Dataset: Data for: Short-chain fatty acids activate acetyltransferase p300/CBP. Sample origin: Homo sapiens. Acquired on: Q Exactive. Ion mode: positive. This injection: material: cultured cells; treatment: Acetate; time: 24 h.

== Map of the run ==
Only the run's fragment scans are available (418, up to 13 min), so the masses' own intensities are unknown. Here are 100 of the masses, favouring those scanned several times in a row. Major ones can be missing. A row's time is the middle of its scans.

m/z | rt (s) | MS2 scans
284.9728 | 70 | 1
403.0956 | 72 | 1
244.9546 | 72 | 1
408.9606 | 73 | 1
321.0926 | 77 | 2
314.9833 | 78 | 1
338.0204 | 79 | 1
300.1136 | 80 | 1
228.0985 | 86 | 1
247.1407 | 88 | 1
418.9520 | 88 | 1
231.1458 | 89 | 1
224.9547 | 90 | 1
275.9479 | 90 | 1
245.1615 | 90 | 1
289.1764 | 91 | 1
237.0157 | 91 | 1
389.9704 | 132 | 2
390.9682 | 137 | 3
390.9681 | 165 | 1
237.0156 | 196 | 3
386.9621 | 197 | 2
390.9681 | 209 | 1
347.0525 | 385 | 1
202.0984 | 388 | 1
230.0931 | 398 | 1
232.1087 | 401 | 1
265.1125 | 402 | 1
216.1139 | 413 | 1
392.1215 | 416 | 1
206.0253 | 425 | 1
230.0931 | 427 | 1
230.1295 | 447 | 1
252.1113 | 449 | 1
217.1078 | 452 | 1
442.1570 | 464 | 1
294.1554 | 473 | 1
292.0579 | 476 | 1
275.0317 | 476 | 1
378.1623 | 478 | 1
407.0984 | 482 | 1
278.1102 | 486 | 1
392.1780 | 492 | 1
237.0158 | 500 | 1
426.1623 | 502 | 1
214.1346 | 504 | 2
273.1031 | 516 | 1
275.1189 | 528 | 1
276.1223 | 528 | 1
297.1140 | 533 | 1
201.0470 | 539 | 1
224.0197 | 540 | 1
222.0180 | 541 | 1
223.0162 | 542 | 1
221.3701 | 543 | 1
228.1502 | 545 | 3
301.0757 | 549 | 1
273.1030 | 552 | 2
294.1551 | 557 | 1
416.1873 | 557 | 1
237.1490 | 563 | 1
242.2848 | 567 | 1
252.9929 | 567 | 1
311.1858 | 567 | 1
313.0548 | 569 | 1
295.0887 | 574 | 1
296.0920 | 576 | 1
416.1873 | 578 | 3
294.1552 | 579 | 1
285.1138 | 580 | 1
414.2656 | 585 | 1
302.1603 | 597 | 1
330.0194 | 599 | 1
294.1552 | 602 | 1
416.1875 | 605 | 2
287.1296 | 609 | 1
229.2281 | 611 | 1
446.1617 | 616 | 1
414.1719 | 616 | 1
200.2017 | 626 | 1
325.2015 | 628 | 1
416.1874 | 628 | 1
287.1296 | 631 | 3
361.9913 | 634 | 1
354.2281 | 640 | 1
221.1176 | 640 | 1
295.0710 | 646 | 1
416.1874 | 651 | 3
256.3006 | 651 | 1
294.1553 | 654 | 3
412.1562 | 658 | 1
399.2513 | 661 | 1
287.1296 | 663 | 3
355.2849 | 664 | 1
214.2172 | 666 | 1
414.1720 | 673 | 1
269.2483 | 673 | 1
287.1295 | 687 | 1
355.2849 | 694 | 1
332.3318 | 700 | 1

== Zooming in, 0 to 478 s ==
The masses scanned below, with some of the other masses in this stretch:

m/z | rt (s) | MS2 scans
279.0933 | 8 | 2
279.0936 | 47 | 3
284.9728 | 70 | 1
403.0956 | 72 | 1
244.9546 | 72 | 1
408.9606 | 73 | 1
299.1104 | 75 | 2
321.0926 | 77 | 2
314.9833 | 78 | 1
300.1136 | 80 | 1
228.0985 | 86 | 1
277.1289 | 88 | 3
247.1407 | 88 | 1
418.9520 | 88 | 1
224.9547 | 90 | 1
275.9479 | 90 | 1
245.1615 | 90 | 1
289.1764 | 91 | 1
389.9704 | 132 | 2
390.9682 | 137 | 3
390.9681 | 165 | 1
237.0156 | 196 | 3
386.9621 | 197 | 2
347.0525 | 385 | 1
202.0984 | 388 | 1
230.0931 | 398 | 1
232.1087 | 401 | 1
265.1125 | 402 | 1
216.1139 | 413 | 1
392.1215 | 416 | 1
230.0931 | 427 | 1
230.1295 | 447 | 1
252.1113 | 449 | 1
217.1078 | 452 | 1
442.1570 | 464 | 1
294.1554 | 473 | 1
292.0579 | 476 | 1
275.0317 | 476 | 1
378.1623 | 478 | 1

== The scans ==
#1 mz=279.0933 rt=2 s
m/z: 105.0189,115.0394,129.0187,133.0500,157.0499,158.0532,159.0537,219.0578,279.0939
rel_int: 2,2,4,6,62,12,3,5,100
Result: Ion formula probably C18H16OP+.

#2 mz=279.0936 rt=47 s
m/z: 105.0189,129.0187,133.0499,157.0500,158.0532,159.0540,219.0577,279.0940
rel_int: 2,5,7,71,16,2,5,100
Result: Ion formula probably C18H16OP+.

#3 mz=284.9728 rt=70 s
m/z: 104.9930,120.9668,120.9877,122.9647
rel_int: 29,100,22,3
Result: Likely inorganic or metal-containing ion. (p = 0.80)

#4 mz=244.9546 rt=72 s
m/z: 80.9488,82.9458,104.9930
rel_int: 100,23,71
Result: Likely inorganic or metal-containing ion. (p = 0.80)

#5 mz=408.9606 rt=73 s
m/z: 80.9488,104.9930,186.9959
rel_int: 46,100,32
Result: Likely salt cluster ion: C8H12O8ClNa6+. (p = 0.95)

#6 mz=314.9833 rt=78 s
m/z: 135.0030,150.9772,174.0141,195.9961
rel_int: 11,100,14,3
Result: Likely inorganic or metal-containing ion. (p = 0.80)

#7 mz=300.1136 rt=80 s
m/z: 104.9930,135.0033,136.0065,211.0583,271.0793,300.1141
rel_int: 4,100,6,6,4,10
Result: Ion formula probably C12H20NaO7+. What was isolated is the M+1 isotope of that ion.

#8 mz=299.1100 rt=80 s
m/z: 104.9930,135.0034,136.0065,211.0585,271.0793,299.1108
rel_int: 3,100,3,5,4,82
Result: Ion formula probably C12H20NaO7+. A better scan would help confirm this. Much of the strong signal is not assigned to this ion.

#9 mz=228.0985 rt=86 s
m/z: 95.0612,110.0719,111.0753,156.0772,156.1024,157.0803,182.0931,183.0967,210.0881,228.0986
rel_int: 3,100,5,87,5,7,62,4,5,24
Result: [M+H]+ of C9H13N3O4; probably 2-(1-carboxyethylamino)-3-(1H-imidazol-5-yl)propanoic acid, CC(NC(Cc1cnc[nH]1)C(=O)O)C(=O)O or a near isomer. (p = 0.80).
Fragment ions: 110.0719 C5H8N3+ loss of C4H6O4; 156.0772 C6H10N3O2+ loss of C3H4O2; 156.1024 C8H14NO2+ loss of CN2O2; 182.0931 C8H12N3O2+ loss of CH2O2; 210.0881 C9H12N3O3+ loss of H2O; 228.0986 C9H14N3O4+ (precursor)

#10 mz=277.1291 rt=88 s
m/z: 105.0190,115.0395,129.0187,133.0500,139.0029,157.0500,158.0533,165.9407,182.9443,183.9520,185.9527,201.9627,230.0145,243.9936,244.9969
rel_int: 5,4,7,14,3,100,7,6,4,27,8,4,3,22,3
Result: [M+H]+ of C12H20O7; probably Triethyl citrate, CCOC(=O)CC(O)(CC(=O)OCC)C(=O)OCC or a near isomer. (p = 0.74).
Fragment ions: 105.0190 C3H5O4+ loss of C9H16O3
Structure candidates for C12H20O7 [M+H]+, most likely first: Triethyl citrate, CCOC(=O)CC(O)(CC(=O)OCC)C(=O)OCC 0.37; not listed 0.63

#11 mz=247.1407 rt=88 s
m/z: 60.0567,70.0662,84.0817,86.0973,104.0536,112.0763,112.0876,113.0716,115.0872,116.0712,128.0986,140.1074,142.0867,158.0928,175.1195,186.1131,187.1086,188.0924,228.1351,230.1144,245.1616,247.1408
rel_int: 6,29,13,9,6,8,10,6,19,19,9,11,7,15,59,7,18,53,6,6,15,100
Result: Ion C9H19N4O4+, likely [M+H]+ of C9H18N4O4; structure open. (p = 0.87). Class: Carboxylic acids and derivatives.
Fragment ions: 70.0662 C4H8N+ loss of C5H11N3O4; 84.0817 C5H10N+ loss of C4H9N3O4; 86.0973 C5H12N+ loss of C4H7N3O4; 112.0763 C6H10NO+ loss of C3H9N3O3; 112.0876 C5H10N3+ loss of C4H9NO4; 113.0716 C5H9N2O+ loss of C4H10N2O3; 115.0872 C5H11N2O+ loss of C4H8N2O3; 116.0712 C5H10NO2+ loss of C4H9N3O2; 140.1074 C8H14NO+ loss of CH5N3O3; 142.0867 C7H12NO2+ loss of C2H7N3O2; 158.0928 C6H12N3O2+ loss of C3H7NO2; 175.1195 C6H15N4O2+ loss of C3H4O2; 187.1086 C8H15N2O3+ loss of CH4N2O; 188.0924 C8H14NO4+ loss of CH5N3; 230.1144 C9H16N3O4+ loss of NH3; 247.1408 C9H19N4O4+ (precursor)
Structure candidates for C9H18N4O4 [M+H]+, most likely first: CC(O)C(=O)NC(CCCNC(=N)N)C(=O)O (in silico) 0.19; not listed 0.81

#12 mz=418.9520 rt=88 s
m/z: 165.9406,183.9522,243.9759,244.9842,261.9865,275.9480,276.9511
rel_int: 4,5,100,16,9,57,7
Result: Likely inorganic or metal-containing ion. (p = 0.80)

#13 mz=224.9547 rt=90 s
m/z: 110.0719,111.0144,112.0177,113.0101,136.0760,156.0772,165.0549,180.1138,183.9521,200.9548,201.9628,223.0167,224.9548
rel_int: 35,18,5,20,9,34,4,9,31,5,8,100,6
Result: Unassigned.

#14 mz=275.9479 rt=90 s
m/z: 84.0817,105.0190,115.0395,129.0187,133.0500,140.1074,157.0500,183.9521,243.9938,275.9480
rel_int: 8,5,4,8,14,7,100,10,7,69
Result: Unknown.

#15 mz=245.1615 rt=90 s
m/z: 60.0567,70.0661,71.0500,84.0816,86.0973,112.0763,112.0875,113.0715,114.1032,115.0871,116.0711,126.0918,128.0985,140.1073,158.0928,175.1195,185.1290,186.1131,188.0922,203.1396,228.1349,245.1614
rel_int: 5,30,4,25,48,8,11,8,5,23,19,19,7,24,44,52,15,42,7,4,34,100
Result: Tentatively C4:0 N-Acyl Arginine, CCCC(=O)NC(CCCNC(=N)N)C(=O)O or a related isomer (C10H20N4O3, [M+H]+). This structure is predicted, not taken from a compound database. (p = 0.55).
Fragment ions: 70.0661 C4H8N+ loss of C6H13N3O3; 71.0500 C4H7O+ loss of C6H14N4O2; 84.0816 C5H10N+ loss of C5H11N3O3; 86.0973 C5H12N+ loss of C5H9N3O3; 112.0763 C6H10NO+ loss of C4H11N3O2; 112.0875 C5H10N3+ loss of C5H11NO3; 113.0715 C5H9N2O+ loss of C5H12N2O2; 114.1032 C5H12N3+ loss of C5H9NO3; 115.0871 C5H11N2O+ loss of C5H10N2O2; 116.0711 C5H10NO2+ loss of C5H11N3O; 126.0918 C7H12NO+ loss of C3H9N3O2; 140.1073 C8H14NO+ loss of C2H7N3O2; 158.0928 C6H12N3O2+ loss of C4H9NO; 175.1195 C6H15N4O2+ loss of C4H6O; 185.1290 C9H17N2O2+ loss of CH4N2O; 186.1131 C9H16NO3+ loss of CH5N3; 203.1396 C9H19N2O3+ loss of CH2N2; 228.1349 C10H18N3O3+ loss of NH3; 245.1614 C10H21N4O3+ (precursor)

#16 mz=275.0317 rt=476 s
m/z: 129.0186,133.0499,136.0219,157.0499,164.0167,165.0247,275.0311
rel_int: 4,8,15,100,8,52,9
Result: Ion formula C13H11N2OS2+; adduct and structure open. Another ion of the same compound would help confirm this. Much of the strong signal is not assigned to this ion.

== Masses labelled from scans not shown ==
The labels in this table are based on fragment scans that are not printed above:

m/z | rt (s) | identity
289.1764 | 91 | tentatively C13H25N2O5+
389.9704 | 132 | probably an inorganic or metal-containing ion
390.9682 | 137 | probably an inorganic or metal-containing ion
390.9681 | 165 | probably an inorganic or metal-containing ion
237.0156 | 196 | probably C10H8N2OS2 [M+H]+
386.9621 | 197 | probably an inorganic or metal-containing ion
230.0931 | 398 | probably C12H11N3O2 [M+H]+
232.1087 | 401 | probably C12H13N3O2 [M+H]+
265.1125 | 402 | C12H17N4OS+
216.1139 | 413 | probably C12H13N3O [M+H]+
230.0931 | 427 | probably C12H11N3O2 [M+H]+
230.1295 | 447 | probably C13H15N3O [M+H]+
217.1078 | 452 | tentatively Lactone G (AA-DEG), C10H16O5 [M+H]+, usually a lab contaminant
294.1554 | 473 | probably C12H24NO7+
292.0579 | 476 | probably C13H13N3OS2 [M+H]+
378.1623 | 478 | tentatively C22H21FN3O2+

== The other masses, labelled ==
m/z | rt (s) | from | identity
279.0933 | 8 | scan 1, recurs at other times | tentatively C18H16OP+ (perhaps background, or a peak's tail)
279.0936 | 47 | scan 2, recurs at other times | tentatively C18H16OP+ (perhaps background, or a peak's tail)
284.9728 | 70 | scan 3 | probably an inorganic or metal-containing ion
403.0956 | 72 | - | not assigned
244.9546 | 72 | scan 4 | probably an inorganic or metal-containing ion
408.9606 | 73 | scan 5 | probably a salt cluster ion
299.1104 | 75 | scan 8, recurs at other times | tentatively C12H20NaO7+ (the spectrum may be mixed) (perhaps background, or a peak's tail)
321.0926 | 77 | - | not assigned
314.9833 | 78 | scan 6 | probably an inorganic or metal-containing ion
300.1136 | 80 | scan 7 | perhaps an isotope peak of C12H20NaO7+
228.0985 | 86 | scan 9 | likely 2-(1-carboxyethylamino)-3-(1H-imidazol-5-yl)propanoic acid or an isomer, C9H13N3O4 [M+H]+
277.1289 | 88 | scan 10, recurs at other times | likely Triethyl citrate or an isomer, C12H20O7 [M+H]+, usually a lab contaminant (perhaps background, or a peak's tail)
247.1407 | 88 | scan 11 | probably C9H18N4O4 [M+H]+
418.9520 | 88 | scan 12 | probably an inorganic or metal-containing ion
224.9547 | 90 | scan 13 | not assigned
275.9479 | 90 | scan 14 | not assigned
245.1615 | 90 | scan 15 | tentatively C4:0 N-Acyl Arginine or an isomer, C10H20N4O3 [M+H]+
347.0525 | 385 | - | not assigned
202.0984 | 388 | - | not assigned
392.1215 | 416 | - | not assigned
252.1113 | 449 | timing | probably [M+Na]+ of the molecule that gives 230.1295 (C13H15N3O)
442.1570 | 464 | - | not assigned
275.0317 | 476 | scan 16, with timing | probably [M+H-NH3]+ of the molecule that gives 292.0579 (C13H13N3OS2)

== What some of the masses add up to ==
- At 447 s, 2 masses probably come from one molecule, C13H15N3O: 230.1295 [M+H]+ and 252.1113 [M+Na]+.
- At 476 s, 2 masses probably come from one molecule, C13H13N3OS2: 292.0579 [M+H]+ and 275.0317 [M+H-NH3]+.